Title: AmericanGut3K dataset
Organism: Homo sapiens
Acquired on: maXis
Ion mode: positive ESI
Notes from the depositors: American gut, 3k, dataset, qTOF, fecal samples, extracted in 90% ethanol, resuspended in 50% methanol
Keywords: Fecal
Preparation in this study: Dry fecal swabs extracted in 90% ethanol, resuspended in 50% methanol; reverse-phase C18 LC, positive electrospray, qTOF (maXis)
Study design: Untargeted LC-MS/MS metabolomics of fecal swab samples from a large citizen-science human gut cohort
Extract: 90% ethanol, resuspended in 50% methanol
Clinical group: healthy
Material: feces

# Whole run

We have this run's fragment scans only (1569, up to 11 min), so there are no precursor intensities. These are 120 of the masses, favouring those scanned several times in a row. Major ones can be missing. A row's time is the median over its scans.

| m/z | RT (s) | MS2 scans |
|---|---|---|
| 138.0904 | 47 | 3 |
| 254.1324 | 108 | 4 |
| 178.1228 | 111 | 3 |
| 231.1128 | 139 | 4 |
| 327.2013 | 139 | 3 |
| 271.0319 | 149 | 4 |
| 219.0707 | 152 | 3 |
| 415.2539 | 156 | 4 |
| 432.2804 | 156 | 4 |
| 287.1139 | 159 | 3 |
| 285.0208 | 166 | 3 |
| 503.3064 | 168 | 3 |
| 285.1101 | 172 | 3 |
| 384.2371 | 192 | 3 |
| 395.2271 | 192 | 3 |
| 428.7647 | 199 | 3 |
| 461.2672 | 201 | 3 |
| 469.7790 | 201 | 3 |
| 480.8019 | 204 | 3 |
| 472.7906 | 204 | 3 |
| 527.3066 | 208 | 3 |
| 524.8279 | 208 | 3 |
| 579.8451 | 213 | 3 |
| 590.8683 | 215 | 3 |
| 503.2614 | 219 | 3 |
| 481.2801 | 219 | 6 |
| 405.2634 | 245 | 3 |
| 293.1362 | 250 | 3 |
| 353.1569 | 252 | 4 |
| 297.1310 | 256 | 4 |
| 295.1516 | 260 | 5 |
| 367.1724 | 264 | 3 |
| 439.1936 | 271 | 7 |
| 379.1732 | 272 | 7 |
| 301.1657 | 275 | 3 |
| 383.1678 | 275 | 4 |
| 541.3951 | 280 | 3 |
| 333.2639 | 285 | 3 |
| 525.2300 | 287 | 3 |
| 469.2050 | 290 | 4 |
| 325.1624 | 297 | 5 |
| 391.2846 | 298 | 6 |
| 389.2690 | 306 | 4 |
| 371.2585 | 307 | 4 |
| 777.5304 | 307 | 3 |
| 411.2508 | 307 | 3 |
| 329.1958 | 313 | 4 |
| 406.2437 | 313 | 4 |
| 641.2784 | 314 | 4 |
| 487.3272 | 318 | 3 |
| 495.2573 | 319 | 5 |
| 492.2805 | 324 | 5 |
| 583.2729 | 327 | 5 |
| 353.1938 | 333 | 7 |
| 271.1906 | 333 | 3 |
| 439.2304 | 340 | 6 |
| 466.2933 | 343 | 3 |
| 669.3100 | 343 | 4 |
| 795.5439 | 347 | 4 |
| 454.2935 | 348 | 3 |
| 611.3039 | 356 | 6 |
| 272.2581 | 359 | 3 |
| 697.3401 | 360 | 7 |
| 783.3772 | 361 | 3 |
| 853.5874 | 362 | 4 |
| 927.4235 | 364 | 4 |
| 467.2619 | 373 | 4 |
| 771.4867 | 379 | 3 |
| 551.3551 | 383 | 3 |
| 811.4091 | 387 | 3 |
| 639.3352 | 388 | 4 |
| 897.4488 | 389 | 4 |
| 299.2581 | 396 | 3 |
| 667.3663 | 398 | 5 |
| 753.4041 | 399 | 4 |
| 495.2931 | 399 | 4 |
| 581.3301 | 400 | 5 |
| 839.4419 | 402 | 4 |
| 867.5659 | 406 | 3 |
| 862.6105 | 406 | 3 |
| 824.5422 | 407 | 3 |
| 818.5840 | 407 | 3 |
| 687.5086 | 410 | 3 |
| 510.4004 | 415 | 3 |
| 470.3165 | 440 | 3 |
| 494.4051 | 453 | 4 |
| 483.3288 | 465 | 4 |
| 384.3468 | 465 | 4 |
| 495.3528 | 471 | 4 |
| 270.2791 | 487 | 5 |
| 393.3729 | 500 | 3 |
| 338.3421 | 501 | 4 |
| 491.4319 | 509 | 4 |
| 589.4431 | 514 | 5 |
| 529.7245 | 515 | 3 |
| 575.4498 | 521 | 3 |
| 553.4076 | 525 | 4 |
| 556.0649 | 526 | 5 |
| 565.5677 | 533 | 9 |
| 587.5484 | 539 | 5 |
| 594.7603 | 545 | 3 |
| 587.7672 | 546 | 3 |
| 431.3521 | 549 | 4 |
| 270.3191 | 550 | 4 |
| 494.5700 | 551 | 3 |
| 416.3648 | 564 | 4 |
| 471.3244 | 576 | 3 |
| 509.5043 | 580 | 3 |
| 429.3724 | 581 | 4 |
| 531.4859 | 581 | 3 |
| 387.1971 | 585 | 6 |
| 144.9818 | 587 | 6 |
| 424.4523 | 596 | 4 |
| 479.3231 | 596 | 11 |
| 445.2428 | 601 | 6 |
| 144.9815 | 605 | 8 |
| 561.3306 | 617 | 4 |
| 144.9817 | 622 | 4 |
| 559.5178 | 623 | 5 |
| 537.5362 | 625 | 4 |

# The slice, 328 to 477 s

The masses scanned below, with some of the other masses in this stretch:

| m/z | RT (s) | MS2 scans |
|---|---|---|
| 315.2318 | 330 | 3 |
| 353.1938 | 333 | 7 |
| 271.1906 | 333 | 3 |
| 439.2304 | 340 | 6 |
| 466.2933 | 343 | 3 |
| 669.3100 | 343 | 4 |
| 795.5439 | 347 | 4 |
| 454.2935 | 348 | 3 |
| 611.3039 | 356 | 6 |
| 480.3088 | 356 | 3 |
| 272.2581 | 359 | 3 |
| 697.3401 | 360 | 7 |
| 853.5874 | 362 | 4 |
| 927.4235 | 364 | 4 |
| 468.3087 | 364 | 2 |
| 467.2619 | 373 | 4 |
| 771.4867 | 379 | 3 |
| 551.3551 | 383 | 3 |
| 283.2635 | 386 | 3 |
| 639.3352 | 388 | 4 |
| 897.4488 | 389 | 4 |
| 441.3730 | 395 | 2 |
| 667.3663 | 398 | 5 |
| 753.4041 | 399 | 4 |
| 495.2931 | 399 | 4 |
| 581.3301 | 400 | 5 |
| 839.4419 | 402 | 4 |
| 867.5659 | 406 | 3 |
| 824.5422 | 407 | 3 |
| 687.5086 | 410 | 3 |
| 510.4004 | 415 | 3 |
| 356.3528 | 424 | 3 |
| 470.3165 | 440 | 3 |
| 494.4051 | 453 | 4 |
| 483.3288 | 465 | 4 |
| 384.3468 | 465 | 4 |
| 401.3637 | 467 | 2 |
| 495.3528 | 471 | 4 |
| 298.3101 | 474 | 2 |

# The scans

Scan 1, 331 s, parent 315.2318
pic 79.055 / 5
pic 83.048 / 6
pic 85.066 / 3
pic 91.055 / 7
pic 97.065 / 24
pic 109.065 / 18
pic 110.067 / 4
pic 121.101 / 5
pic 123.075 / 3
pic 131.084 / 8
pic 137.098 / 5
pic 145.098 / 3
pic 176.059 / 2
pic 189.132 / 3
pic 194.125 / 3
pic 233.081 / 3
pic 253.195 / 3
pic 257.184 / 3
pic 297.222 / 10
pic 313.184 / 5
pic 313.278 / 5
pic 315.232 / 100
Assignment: Ion formula C21H31O2+; adduct and structure open. Likely class: Steroids and steroid derivatives.
Fragment ions: 315.232 precursor; 297.222 C21H29O+ (H2O lost); 253.195 C19H25+ (C2H6O2 lost); 131.084 C10H11+ (C11H20O2 lost); 121.101 C9H13+ (C12H18O2 lost); 109.065 C7H9O+; 97.065 C6H9O+; 91.055 C7H7+
Structure candidates for C21H30O2 [M+H]+, most likely first: 0.26 progesterone, CC(=O)C1CCC2C3CCC4=CC(=O)CCC4(C)C3CCC12C; 0.04 CC12CCC3C4CCC(=O)C=C4CCC3C1CCC21CCCO1; 0.04 Vinyltestosterone, C=CC1(O)CCC2C3CCC4=CC(=O)CCC4(C)C3CCC21C; 0.66 none of these

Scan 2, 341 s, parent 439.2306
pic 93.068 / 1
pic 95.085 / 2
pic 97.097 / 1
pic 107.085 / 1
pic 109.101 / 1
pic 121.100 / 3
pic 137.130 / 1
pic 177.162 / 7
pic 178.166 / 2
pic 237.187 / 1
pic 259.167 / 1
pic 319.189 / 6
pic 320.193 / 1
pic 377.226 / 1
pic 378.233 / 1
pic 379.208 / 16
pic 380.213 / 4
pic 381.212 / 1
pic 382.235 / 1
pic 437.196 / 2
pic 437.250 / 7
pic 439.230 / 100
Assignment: C21H36NaO8+; most likely C21H36O8 as [M+Na]+. No structure assigned. Likely class: Carboxylic acids and derivatives.
Fragment ions: 439.230 precursor; 379.208 C19H32NaO6+ (C2H4O2 lost); 259.167 C15H24NaO2+ (C6H12O6 lost); 121.100 C9H13+; 109.101 C8H13+; 107.085 C8H11+; 95.085 C7H11+

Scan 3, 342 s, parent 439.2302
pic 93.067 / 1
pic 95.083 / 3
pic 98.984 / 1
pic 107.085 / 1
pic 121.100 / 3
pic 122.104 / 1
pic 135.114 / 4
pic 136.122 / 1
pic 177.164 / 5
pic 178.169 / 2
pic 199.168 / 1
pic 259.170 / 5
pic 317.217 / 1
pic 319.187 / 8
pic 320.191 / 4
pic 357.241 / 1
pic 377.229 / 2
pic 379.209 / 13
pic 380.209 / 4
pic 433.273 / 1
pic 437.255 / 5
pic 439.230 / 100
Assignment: C21H36NaO8+; most likely C21H36O8 as [M+Na]+. No structure assigned. Likely class: Carboxylic acids and derivatives.
Fragment ions: 439.230 precursor; 379.209 C19H32NaO6+ (C2H4O2 lost); 377.229 C20H34NaO5+ (CH2O3 lost); 319.187 C17H28NaO4+ (C4H8O4 lost); 199.168 C12H23O2+; 177.164 C13H21+; 121.100 C9H13+; 107.085 C8H11+

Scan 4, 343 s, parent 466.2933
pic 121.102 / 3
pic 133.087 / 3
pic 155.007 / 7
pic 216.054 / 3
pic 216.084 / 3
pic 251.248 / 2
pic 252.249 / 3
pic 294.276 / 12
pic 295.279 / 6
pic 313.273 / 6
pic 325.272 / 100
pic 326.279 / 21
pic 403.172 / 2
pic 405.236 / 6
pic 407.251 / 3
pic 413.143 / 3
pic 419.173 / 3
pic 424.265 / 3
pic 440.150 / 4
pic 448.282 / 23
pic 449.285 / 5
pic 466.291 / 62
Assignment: Lipid: LPE 17:1 (C22H44NO7P, [M+H]+).
Fragment ions: 466.291 precursor; 448.282 C22H43NO6P+ (H2O lost); 325.272 C20H37O3+ (C2H8NO4P lost); 313.273 C19H37O3+ (C3H8NO4P lost)

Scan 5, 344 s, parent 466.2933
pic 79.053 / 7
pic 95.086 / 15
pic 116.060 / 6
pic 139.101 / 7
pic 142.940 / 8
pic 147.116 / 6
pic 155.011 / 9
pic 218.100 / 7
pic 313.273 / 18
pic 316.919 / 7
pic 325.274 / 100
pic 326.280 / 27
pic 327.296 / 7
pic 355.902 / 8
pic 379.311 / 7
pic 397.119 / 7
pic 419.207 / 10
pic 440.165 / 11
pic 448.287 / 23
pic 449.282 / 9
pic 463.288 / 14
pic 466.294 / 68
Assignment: [M+H]+ of LPE 17:1, C22H44NO7P (rule-based lipid annotation). Double-bond position and branching are not determined.
Fragment ions: 466.294 precursor; 325.274 C20H37O3+ (C2H8NO4P lost); 313.273 C19H37O3+ (C3H8NO4P lost); 155.011 C3H8O5P+; 147.116 C11H15+; 95.086 C7H11+; 79.053 C6H7+

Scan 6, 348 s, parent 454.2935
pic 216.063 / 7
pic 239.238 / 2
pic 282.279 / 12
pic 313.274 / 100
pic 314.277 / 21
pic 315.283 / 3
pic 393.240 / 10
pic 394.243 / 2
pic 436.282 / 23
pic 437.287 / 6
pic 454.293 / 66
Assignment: LPE 16:0, C21H44NO7P, [M+H]+; lysophosphatidylethanolamine by its class-specific fragments. Branching and the place of the chain on the backbone are not determined.
Fragment ions: 454.293 precursor; 436.282 C21H43NO6P+ (H2O lost); 393.240 C19H38O6P+ (C2H7NO lost); 313.274 C19H37O3+ (C2H8NO4P lost); 282.279 C18H36NO+ (C3H9O6P lost); 216.063 C5H15NO6P+

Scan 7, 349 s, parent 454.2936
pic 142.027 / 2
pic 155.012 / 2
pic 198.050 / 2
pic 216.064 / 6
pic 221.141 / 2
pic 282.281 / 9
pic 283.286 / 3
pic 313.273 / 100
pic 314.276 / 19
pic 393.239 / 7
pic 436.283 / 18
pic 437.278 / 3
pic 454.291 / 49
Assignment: [M+H]+ of LPE 16:0, C21H44NO7P; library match, given at the level the spectrum supports. The spectrum gives chain length, not branching or attachment site. Compound class: lysophosphatidylethanolamine.
Fragment ions: 454.291 precursor; 436.283 C21H43NO6P+ (H2O lost); 393.239 C19H38O6P+ (C2H7NO lost); 313.273 C19H37O3+ (C2H8NO4P lost)

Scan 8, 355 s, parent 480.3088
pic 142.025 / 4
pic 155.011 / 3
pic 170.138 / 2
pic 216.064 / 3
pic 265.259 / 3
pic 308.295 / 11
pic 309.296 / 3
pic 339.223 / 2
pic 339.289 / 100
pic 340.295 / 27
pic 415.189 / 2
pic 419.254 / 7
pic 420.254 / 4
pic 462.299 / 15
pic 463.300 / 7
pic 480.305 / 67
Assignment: LPE 18:1, C23H46NO7P, [M+H]+; lysophosphatidylethanolamine by its class-specific fragments.
Fragment ions: 480.305 precursor; 462.299 C23H45NO6P+ (H2O lost); 419.254 C21H40O6P+ (C2H7NO lost); 339.289 C21H39O3+ (C2H8NO4P lost); 308.295 C20H38NO+ (C3H9O6P lost)

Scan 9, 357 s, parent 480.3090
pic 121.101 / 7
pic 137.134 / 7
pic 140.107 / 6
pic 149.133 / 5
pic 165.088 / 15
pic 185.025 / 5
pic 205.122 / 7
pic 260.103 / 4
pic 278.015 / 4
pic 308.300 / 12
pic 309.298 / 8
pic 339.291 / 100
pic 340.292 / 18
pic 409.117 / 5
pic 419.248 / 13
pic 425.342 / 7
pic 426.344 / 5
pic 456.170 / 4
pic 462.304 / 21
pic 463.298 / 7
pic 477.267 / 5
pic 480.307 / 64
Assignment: Level 3: LPE 18:1 | C23H46NO7P | [M+H]+. Double-bond position and branching are not determined.
Fragment ions: 480.307 precursor; 339.291 C21H39O3+ (C2H8NO4P lost); 260.103 C11H19NO4P+; 205.122 C13H17O2+; 149.133 C11H17+; 140.107 C8H14NO+; 121.101 C9H13+

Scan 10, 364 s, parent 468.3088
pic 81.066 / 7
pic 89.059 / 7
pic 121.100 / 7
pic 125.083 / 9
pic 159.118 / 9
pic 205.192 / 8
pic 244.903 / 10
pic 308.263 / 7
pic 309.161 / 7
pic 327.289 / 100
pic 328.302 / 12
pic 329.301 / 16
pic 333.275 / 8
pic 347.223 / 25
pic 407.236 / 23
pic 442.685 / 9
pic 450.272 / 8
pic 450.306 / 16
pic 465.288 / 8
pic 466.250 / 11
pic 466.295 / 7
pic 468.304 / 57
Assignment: Lipid: LPE 17:0 (C22H46NO7P, [M+H]+). The spectrum gives chain length, not branching or attachment site.
Fragment ions: 468.304 precursor; 327.289 C20H39O3+ (C2H8NO4P lost); 121.100 C9H13+; 89.059 C4H9O2+

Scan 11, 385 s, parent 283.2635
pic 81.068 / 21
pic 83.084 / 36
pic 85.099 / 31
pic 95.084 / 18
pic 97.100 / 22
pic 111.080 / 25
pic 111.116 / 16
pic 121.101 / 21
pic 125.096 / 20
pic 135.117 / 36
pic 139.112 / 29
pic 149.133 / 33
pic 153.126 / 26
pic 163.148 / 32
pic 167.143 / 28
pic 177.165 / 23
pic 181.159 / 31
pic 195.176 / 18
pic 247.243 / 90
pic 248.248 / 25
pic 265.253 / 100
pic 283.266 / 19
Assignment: Ion formula C18H35O2+; adduct and structure open.
Fragment ions: 265.253 C18H33O+ (H2O lost); 247.243 C18H31+ (2 H2O lost); 181.159 C12H21O+ (C6H14O lost); 167.143 C11H19O+ (C7H16O lost); 149.133 C11H17+; 139.112 C9H15O+ (C9H20O lost); 135.117 C10H15+; 125.096 C8H13O+ (C10H22O lost); 121.101 C9H13+; 111.116 C8H15+ (C10H20O2 lost); 111.080 C7H11O+ (C11H24O lost); 83.084 C6H11+

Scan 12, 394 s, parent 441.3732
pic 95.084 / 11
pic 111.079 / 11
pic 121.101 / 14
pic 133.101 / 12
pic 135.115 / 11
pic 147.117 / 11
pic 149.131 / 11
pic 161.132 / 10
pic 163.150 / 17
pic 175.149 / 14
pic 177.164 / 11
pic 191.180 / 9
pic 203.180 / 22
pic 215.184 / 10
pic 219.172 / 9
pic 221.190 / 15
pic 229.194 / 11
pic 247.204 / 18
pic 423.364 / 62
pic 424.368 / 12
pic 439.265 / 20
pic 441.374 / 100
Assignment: Ion formula C30H49O2+; adduct and structure open.
Fragment ions: 441.374 precursor; 423.364 C30H47O+ (H2O lost); 247.204 C17H27O+ (C13H22O lost); 229.194 C17H25+; 221.190 C15H25O+; 219.172 C15H23O+; 203.180 C15H23+; 191.180 C14H23+; 177.164 C13H21+; 161.132 C12H17+; 147.117 C11H15+; 133.101 C10H13+; 121.101 C9H13+

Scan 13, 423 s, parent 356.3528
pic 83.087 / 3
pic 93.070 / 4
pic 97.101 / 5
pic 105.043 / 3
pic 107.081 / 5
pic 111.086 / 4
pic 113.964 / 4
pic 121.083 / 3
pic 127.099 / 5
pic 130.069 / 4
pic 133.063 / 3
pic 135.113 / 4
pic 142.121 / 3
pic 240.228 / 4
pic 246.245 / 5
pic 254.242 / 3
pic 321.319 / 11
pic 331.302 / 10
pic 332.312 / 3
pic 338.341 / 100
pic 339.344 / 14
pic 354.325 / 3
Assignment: C22H46NO2+; most likely C22H45NO2 as [M+H]+. No structure assigned.
Fragment ions: 338.341 C22H44NO+ (H2O lost); 97.101 C7H13+

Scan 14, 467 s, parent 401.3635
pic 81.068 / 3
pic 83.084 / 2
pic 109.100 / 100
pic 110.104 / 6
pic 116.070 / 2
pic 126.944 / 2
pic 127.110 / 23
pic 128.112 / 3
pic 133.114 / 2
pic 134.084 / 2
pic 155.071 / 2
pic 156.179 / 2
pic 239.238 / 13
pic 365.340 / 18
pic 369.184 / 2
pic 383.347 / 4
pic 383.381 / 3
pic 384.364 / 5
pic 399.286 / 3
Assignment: Ion formula C24H49O4+; adduct and structure open. This ion alone may not settle the call.
Fragment ions: 365.340 C24H45O2+ (2 H2O lost); 109.100 C8H13+

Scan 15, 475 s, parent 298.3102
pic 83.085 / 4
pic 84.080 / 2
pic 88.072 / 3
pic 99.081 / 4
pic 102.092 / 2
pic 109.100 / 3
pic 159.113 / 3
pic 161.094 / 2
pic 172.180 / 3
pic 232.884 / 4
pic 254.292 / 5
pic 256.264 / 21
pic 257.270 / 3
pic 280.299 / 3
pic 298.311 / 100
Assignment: C19H40NO+; most likely C19H39NO as [M+H]+. No structure assigned.
Fragment ions: 298.311 precursor; 280.299 C19H38N+ (H2O lost); 256.264 C16H34NO+ (C3H6 lost); 109.100 C8H13+; 99.081 C6H11O+ (C13H29N lost); 84.080 C5H10N+; 83.085 C6H11+
Structure candidates for C19H39NO [M+H]+, most likely first: 0.16 Palmitoylisopropylamide, CCCCCCCCCCCCCCCC(=O)NC(C)C; 0.08 Hexadecanoic acid propylamide, CCCCCCCCCCCCCCCC(=O)NCCC; 0.76 none of these

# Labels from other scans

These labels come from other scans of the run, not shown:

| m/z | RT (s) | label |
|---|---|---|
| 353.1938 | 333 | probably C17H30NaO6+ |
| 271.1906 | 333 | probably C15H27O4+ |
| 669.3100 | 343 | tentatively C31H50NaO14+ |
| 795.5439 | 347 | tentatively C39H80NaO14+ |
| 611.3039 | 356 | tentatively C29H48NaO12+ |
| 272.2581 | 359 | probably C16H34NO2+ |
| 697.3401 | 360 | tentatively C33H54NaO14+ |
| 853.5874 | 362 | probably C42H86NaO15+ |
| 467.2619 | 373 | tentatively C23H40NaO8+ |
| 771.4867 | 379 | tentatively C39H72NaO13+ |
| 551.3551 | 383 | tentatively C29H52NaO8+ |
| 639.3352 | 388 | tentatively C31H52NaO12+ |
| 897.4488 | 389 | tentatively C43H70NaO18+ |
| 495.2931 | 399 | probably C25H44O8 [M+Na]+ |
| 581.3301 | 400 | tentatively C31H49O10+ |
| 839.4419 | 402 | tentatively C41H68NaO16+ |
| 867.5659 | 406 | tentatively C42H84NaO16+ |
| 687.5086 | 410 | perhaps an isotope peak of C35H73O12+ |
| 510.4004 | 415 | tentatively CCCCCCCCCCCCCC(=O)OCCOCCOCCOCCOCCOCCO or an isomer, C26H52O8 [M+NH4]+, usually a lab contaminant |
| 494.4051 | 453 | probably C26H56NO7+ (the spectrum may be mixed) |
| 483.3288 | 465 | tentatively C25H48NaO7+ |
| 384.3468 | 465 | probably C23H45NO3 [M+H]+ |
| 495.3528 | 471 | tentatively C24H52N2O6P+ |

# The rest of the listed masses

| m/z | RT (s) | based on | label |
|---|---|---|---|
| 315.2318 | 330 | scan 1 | C21H31O2+ |
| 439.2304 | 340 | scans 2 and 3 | probably C21H36O8 [M+Na]+ |
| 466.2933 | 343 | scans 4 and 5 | LPE 17:1, C22H44NO7P [M+H]+ |
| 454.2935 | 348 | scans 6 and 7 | LPE 16:0, C21H44NO7P [M+H]+ |
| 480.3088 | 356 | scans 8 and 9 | LPE 18:1, C23H46NO7P [M+H]+ |
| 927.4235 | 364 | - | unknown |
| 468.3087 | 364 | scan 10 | LPE 17:0, C22H46NO7P [M+H]+ |
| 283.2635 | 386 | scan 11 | C18H35O2+ |
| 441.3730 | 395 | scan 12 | C30H49O2+ |
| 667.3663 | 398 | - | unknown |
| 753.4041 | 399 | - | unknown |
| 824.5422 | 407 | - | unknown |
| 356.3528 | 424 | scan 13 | probably C22H45NO2 [M+H]+ |
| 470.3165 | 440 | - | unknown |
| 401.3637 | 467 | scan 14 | probably C24H49O4+ |
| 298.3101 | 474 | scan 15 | probably C19H39NO [M+H]+ |